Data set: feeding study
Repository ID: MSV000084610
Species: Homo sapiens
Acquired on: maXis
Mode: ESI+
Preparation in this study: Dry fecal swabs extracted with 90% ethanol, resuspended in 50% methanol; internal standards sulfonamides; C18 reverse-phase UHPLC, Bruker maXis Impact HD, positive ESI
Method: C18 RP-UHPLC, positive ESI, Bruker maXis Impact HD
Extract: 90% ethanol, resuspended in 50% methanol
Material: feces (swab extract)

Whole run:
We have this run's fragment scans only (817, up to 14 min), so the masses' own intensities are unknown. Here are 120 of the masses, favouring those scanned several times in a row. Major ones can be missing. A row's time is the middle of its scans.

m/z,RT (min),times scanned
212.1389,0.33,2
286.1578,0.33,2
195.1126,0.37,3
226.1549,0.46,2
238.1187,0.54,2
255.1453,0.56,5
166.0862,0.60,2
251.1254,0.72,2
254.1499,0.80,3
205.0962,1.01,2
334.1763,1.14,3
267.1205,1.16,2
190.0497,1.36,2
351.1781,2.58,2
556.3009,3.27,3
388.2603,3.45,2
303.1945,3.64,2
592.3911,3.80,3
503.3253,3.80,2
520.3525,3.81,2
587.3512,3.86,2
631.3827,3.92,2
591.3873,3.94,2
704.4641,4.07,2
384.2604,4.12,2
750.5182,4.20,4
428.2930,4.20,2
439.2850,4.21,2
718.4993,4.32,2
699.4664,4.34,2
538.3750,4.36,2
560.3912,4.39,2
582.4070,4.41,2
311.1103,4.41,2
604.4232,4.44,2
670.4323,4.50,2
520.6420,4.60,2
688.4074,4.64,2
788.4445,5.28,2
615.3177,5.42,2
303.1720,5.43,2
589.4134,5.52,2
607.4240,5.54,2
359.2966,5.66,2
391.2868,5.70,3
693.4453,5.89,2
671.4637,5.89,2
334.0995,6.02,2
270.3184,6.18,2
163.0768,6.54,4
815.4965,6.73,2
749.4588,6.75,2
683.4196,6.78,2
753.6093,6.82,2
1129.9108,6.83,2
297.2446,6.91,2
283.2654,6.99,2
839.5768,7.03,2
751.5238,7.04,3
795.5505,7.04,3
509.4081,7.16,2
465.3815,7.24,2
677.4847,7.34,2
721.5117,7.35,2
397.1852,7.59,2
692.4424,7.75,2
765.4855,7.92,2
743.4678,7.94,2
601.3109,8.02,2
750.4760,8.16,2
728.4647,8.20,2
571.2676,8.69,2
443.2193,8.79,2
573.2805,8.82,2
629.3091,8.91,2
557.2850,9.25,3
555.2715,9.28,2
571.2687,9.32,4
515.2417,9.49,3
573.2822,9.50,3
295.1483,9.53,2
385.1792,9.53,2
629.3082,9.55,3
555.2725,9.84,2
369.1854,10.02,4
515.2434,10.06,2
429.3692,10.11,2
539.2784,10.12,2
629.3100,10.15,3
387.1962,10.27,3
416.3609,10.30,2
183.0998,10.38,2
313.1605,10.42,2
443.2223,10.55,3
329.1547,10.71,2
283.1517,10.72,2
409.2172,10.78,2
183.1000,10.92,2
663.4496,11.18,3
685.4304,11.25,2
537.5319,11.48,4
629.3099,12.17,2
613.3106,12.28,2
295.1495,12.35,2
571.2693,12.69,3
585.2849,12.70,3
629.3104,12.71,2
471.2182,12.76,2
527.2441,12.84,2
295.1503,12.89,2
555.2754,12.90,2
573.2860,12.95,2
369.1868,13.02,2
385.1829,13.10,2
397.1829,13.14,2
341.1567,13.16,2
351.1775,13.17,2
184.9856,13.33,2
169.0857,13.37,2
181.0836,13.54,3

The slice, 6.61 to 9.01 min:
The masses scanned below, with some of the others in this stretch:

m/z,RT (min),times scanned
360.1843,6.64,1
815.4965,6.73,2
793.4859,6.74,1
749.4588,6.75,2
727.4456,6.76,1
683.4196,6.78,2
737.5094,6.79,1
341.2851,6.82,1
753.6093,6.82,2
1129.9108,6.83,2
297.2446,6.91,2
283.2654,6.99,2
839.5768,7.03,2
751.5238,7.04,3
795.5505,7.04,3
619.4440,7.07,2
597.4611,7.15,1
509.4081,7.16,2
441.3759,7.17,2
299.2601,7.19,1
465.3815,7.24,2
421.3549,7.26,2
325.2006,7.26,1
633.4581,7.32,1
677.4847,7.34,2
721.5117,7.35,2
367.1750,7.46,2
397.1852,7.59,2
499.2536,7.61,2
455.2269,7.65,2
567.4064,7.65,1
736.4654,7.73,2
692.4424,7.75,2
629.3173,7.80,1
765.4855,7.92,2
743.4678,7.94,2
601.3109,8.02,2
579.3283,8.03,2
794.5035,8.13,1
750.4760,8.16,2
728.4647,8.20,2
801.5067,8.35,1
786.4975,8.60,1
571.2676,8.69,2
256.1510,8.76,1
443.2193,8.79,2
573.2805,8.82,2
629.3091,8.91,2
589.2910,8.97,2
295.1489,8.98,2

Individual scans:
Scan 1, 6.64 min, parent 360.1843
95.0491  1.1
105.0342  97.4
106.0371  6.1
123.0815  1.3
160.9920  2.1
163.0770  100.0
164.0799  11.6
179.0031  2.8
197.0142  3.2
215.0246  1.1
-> Likely Di(propylene glycol) dibenzoate, CC(COCC(C)OC(=O)c1ccccc1)OC(=O)c1ccccc1 or a close isomer (C20H22O5, [M+NH4]+). Class: Benzene and substituted derivatives.
Possible structures for C20H22O5 [M+NH4]+ (probability): 31% Di(propylene glycol) dibenzoate, CC(COCC(C)OC(=O)c1ccccc1)OC(=O)c1ccccc1 | 14% 2-(2-benzoyloxypropoxy)propyl benzoate, CC(COC(=O)c1ccccc1)OCC(C)OC(=O)c1ccccc1 | 6% 2-(1-benzoyloxypropan-2-yloxy)propyl benzoate, CC(COC(=O)c1ccccc1)OC(C)COC(=O)c1ccccc1 | 4% 3-(3-benzoyloxypropoxy)propyl benzoate, O=C(OCCCOCCCOC(=O)c1ccccc1)c1ccccc1 | 45% not listed
Peak assignments: 163.0770 C10H11O2+ | 105.0342 C7H5O+

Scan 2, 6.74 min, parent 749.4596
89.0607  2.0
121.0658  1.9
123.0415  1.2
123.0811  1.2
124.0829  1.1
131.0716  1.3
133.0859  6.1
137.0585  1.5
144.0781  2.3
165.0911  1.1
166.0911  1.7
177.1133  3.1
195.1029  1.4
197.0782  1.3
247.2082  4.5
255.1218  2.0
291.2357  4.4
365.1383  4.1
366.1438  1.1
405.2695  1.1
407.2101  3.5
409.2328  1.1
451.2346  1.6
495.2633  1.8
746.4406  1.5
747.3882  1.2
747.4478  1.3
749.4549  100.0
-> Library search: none. No formula scored well. Low-mass fragments fit 89.0607 C4H9O2+. Commonly read as 89.0607 (polyethylene glycol unit), though other structures fit.

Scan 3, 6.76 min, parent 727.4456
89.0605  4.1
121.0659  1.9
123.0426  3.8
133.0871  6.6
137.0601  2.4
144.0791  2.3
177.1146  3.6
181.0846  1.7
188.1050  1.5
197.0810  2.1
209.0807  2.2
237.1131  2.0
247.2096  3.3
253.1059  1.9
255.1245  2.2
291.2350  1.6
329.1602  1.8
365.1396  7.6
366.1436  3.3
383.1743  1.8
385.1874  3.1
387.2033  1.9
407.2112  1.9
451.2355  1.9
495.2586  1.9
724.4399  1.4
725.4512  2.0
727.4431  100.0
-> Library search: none. No formula scored well. Low-mass fragments fit 89.0605 C4H9O2+. Commonly read as 89.0605 (polyethylene glycol unit), though other structures fit.

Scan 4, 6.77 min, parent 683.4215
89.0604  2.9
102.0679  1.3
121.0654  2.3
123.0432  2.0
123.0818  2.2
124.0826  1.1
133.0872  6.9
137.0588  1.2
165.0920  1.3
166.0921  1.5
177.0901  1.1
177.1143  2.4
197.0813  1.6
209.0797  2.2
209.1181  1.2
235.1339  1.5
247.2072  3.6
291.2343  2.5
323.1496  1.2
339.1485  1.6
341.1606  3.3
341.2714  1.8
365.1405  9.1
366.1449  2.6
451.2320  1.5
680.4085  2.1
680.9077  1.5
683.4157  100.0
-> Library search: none. Candidate ion formulas, none certain: C40H59O9+, score 0.23. Low-mass fragments fit 89.0604 C4H9O2+. Commonly read as 89.0604 (polyethylene glycol unit), though other structures fit.

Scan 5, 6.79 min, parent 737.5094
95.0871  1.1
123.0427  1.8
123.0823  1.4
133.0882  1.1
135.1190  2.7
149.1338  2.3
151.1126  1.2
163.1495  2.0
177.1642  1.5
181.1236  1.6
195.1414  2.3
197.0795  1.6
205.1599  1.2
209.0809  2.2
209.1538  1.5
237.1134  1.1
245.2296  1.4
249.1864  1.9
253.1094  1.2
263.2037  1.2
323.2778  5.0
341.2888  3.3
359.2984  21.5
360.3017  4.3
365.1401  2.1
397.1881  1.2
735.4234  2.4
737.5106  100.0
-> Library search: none. No formula scored well. Low-mass fragments fit 149.1338 C11H17+, 135.1190 C10H15+, 95.0871 C7H11+.

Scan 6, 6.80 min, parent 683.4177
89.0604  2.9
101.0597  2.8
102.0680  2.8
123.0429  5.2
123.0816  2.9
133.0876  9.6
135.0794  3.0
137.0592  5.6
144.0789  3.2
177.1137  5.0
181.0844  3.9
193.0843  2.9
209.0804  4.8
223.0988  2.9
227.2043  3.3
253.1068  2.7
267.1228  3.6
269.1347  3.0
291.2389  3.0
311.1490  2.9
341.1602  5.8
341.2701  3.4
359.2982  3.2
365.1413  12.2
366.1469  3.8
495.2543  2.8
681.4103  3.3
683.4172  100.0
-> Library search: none. No formula scored well. Low-mass fragments fit 89.0604 C4H9O2+. Commonly read as 89.0604 (polyethylene glycol unit), though other structures fit.

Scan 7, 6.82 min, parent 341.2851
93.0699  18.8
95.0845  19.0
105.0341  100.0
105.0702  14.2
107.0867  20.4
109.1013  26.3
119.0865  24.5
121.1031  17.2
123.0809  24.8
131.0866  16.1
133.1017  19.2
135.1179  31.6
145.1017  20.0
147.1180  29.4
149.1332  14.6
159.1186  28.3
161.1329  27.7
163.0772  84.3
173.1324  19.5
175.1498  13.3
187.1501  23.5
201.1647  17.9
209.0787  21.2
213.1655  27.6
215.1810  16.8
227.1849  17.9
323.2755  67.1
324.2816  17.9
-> Ion formula probably C24H37O+.
Peak assignments: 323.2755 C24H35+ (H2O lost) | 215.1810 C16H23+ | 213.1655 C16H21+ | 201.1647 C15H21+ | 187.1501 C14H19+ | 175.1498 C13H19+ | 173.1324 C13H17+ | 161.1329 C12H17+ | 159.1186 C12H15+ | 149.1332 C11H17+ | 147.1180 C11H15+ | 145.1017 C11H13+ | 135.1179 C10H15+ | 133.1017 C10H13+ | 131.0866 C10H11+ | 121.1031 C9H13+ | 119.0865 C9H11+ | 109.1013 C8H13+ | 107.0867 C8H11+ | 105.0702 C8H9+ | 105.0341 C7H5O+ | 95.0845 C7H11+ | 93.0699 C7H9+

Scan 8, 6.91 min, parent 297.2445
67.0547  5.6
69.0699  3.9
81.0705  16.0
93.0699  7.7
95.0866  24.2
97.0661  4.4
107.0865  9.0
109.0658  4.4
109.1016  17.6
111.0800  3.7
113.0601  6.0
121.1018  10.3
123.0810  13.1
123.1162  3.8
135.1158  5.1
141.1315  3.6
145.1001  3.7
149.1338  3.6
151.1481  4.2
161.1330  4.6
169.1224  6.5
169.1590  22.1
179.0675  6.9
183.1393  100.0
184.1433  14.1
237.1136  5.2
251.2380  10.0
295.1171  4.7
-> Ion formula probably C18H33O3+.
Peak assignments: 251.2380 C17H31O+ (CH2O2 lost) | 183.1393 C11H19O2+ | 169.1590 C11H21O+ | 169.1224 C10H17O2+ | 161.1330 C12H17+ | 151.1481 C11H19+ | 135.1158 C10H15+ | 121.1018 C9H13+ | 113.0601 C6H9O2+ | 109.1016 C8H13+ | 109.0658 C7H9O+ | 107.0865 C8H11+ | 97.0661 C6H9O+ | 95.0866 C7H11+ | 93.0699 C7H9+ | 81.0705 C6H9+ | 67.0547 C5H7+

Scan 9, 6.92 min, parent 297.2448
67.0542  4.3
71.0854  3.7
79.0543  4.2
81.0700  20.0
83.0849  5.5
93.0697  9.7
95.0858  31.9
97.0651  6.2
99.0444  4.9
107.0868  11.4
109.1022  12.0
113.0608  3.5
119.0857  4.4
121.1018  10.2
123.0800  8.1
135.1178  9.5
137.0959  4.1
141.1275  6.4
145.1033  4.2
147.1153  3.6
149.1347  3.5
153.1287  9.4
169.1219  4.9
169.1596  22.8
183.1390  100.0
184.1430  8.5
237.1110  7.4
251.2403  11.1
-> Ion formula probably C18H33O3+.
Peak assignments: 251.2403 C17H31O+ (CH2O2 lost) | 183.1390 C11H19O2+ | 169.1596 C11H21O+ | 169.1219 C10H17O2+ | 153.1287 C10H17O+ | 145.1033 C11H13+ | 141.1275 C9H17O+ | 137.0959 C9H13O+ | 135.1178 C10H15+ | 121.1018 C9H13+ | 119.0857 C9H11+ | 109.1022 C8H13+ | 107.0868 C8H11+ | 99.0444 C5H7O2+ | 97.0651 C6H9O+ | 95.0858 C7H11+ | 93.0697 C7H9+ | 83.0849 C6H11+ | 81.0700 C6H9+ | 79.0543 C6H7+ | 67.0542 C5H7+

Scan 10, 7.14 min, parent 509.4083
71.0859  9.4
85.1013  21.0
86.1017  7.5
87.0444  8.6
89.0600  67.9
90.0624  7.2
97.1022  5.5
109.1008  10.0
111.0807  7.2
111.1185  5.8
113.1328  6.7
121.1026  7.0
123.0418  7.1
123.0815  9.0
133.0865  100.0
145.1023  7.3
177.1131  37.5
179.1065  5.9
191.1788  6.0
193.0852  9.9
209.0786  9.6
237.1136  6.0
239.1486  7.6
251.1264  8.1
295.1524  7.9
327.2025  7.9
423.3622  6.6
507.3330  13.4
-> Ion formula probably C27H57O8+.
Peak assignments: 327.2025 C14H31O8+ | 239.1486 C10H23O6+ | 193.0852 C11H13O3+ | 191.1788 C14H23+ | 179.1065 C11H15O2+ | 145.1023 C11H13+ | 121.1026 C9H13+ | 113.1328 C8H17+ | 111.1185 C8H15+ | 111.0807 C7H11O+ | 109.1008 C8H13+ | 97.1022 C7H13+ | 87.0444 C4H7O2+ | 85.1013 C6H13+ | 71.0859 C5H11+

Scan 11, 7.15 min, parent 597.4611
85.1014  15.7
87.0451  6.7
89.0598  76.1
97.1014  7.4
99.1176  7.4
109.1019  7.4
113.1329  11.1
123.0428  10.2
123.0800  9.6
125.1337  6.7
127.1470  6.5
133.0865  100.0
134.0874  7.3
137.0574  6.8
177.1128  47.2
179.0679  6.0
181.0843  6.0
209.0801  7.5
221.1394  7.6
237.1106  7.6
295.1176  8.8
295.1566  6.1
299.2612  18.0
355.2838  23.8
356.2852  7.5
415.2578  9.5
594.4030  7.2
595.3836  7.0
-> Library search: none. No formula scored well. Low-mass fragments fit 127.1470 C9H19+, 125.1337 C9H17+, 113.1329 C8H17+, 99.1176 C7H15+, 97.1014 C7H13+, 89.0598 C4H9O2+, 87.0451 C4H7O2+, 85.1014 C6H13+. Commonly read as 89.0598 (polyethylene glycol unit), though other structures fit.

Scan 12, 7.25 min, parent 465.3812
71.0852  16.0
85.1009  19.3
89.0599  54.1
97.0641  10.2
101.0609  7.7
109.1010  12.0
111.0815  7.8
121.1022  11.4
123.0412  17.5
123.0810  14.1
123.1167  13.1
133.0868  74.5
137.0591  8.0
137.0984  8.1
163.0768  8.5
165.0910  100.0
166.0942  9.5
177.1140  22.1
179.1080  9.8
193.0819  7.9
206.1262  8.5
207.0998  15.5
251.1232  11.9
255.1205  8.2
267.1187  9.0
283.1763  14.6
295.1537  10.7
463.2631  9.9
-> Ion formula probably C25H53O7+. This scan alone may not settle the call.
Possible structures for C25H52O7 [M+H]+ (probability): 31% CCCCCCCCCCCCCOCCOCCOCCOCCOCCOCCO | 3% CC(C)CCCCCCCCCCOCCOCCOCCOCCOCCOCCO | 66% not listed
Peak assignments: 283.1763 C12H27O7+ | 179.1080 C11H15O2+ | 165.0910 C10H13O2+ | 163.0768 C10H11O2+ | 137.0984 C9H13O+ | 137.0591 C8H9O2+ | 123.1167 C9H15+ | 121.1022 C9H13+ | 111.0815 C7H11O+ | 109.1010 C8H13+ | 101.0609 C5H9O2+ | 97.0641 C6H9O+ | 85.1009 C6H13+ | 71.0852 C5H11+

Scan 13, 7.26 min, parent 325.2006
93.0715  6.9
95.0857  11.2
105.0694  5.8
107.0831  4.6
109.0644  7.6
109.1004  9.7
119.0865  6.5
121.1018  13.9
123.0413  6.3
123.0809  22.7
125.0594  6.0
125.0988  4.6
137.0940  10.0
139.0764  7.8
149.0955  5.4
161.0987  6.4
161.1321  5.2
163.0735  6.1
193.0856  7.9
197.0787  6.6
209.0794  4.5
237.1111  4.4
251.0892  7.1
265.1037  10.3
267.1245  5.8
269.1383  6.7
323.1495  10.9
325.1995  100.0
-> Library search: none. No formula scored well. Precursor loses C4H8 to 269.1383. Low-mass fragments fit 93.0715 C7H9+.

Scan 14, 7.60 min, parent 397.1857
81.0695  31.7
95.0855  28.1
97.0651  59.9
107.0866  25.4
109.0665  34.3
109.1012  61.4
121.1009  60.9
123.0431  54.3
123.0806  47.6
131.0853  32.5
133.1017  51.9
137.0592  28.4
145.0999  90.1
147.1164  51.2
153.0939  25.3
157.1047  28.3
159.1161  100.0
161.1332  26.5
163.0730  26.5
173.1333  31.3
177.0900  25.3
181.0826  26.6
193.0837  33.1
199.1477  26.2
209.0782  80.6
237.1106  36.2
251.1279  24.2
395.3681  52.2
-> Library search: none. Candidate ion formulas, none certain: C18H30NaO8+, score 0.16. Precursor loses C6H10O4 to 251.1279.

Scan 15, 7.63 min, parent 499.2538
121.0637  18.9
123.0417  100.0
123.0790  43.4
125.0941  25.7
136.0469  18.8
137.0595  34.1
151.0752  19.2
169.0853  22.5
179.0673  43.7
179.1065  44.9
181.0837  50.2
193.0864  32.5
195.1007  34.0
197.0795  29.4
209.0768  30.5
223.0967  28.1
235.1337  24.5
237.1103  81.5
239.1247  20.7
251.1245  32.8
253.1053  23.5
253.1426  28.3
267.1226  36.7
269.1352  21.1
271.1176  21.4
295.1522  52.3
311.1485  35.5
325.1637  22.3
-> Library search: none. No formula scored well.

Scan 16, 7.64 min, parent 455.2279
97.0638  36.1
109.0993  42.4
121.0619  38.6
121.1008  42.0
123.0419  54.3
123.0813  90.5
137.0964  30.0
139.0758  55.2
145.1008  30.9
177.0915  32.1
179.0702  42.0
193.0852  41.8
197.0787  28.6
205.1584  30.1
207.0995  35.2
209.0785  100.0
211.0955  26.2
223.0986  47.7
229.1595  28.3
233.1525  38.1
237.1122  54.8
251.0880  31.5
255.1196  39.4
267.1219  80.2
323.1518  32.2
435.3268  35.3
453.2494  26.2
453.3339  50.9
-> Ion formula probably C21H36NaO9+. This scan alone may not settle the call.
Peak assignments: 323.1518 C15H24NaO6+ | 255.1196 C11H20NaO5+ | 251.0880 C11H16NaO5+ | 223.0986 C12H15O4+ | 209.0785 C9H14NaO4+ | 207.0995 C10H16NaO3+ | 197.0787 C8H14NaO4+ | 139.0758 C8H11O2+ | 137.0964 C9H13O+ | 123.0419 C5H8NaO2+ | 121.0619 C6H10NaO+

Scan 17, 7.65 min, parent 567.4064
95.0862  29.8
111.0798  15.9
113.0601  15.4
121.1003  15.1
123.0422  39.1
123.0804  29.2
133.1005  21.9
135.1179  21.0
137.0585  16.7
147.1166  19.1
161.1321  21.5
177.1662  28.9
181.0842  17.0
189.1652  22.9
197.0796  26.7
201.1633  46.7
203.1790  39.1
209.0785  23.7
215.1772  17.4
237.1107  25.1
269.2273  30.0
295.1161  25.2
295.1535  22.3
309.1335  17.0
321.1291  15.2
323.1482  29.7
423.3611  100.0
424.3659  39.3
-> Ion formula probably C36H55O5+. This scan alone may not settle the call.
Peak assignments: 423.3611 C30H47O+ | 295.1535 C16H23O5+ | 269.2273 C20H29+ | 237.1107 C13H17O4+ | 203.1790 C15H23+ | 201.1633 C15H21+ | 197.0796 C10H13O4+ | 189.1652 C14H21+ | 177.1662 C13H21+ | 161.1321 C12H17+ | 147.1166 C11H15+ | 135.1179 C10H15+ | 133.1005 C10H13+ | 121.1003 C9H13+ | 113.0601 C6H9O2+ | 111.0798 C7H11O+ | 95.0862 C7H11+

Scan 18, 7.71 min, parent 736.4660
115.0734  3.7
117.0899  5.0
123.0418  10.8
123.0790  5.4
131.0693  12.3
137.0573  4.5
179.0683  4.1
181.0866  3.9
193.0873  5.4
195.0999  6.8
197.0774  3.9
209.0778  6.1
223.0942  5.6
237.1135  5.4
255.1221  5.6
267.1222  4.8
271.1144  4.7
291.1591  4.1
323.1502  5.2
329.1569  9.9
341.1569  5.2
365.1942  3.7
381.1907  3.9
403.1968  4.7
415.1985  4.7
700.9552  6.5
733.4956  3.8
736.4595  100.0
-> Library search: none. Candidate ion formulas, none certain: C38H67NNaO11+, score 0.09.

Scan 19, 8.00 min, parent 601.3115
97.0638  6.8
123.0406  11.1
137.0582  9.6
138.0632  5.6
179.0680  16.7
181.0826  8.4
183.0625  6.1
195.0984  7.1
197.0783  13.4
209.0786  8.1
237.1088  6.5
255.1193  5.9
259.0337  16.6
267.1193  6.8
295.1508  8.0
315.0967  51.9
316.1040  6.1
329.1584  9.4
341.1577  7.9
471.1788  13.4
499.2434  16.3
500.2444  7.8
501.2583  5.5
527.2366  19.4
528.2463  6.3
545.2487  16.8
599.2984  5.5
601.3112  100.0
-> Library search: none. No formula scored well. Precursor loses C4H8 to 545.2487.

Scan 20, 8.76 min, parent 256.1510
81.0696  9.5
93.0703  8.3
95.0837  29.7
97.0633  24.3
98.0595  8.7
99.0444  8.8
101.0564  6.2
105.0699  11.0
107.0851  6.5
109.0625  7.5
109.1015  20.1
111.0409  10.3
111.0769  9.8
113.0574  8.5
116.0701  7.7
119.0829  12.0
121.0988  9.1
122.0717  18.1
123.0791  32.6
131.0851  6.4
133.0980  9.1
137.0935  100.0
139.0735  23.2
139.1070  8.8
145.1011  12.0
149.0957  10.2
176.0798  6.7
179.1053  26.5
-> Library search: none. No formula scored well. Low-mass fragments fit 116.0701 C5H10NO2+.

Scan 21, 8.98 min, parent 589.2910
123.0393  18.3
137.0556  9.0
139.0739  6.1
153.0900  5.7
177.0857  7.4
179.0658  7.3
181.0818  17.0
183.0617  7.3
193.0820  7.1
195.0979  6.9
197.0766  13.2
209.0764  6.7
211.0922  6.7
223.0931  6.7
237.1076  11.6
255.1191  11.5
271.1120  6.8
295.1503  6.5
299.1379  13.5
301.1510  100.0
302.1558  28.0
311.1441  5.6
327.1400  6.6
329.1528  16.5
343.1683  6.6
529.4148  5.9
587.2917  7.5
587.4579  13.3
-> Ion C35H39F2N2O4+; neutral C35H38F2N2O4, RDBE 17; structure open.
Peak assignments: 301.1510 C18H19F2N2+ | 195.0979 C12H13F2+ | 193.0820 C12H11F2+ | 181.0818 C11H11F2+ | 177.0857 C7H11F2N2O+ | 153.0900 C9H13O2+ | 139.0739 C3H11N2O4+ | 137.0556 C3H9N2O4+ | 123.0393 C2H7N2O4+

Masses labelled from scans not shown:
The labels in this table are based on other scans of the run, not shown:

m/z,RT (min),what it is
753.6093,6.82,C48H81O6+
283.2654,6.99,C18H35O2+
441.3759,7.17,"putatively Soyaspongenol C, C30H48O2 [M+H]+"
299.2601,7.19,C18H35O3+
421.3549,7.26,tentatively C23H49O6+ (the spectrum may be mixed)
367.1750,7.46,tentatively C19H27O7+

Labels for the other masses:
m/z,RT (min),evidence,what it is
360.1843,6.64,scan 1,"likely Di(propylene glycol) dibenzoate or an isomer, C20H22O5 [M+NH4]+, usually a lab contaminant"
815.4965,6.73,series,"probably a PEG-type polymer or detergent, in a series 44.026 Da apart in neutral mass"
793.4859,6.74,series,"probably a PEG-type polymer or detergent, in a series 44.026 Da apart in neutral mass"
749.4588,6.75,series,"probably a PEG-type polymer or detergent, in a series 44.026 Da apart in neutral mass"
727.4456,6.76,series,"probably a PEG-type polymer or detergent, in a series 44.026 Da apart in neutral mass"
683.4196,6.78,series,"probably a PEG-type polymer or detergent, in a series 44.026 Da apart in neutral mass"
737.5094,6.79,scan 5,unlabelled
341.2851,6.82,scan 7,tentatively C24H37O+
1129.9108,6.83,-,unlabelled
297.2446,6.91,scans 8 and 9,tentatively C18H33O3+
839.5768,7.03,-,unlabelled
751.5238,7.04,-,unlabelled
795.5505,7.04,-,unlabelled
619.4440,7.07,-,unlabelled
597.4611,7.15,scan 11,unlabelled
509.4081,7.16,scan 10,tentatively C27H57O8+
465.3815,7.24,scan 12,tentatively C25H53O7+
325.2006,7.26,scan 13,unlabelled
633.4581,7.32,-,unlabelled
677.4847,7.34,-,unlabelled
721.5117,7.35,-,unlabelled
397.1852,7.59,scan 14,unlabelled
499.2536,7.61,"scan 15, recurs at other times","unlabelled (perhaps background, or a peak's tail)"
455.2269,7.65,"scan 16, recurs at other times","tentatively C21H36NaO9+ (perhaps background, or a peak's tail)"
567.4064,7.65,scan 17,tentatively C36H55O5+
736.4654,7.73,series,"probably a PEG-type polymer or detergent, in a series 44.026 Da apart in neutral mass"
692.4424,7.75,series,"probably a PEG-type polymer or detergent, in a series 44.026 Da apart in neutral mass"
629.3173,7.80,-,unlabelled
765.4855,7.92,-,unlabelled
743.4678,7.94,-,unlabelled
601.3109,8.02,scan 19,unlabelled
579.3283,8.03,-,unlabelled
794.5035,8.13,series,"probably a PEG-type polymer or detergent, in a series 44.026 Da apart in neutral mass"
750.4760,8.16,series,"probably a PEG-type polymer or detergent, in a series 44.026 Da apart in neutral mass"
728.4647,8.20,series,"probably a PEG-type polymer or detergent, in a series 44.026 Da apart in neutral mass"
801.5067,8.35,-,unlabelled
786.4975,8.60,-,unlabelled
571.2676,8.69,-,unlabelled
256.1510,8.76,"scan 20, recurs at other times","unlabelled (perhaps background, or a peak's tail)"
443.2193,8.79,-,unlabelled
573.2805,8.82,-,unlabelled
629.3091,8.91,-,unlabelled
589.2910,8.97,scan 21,C35H39F2N2O4+
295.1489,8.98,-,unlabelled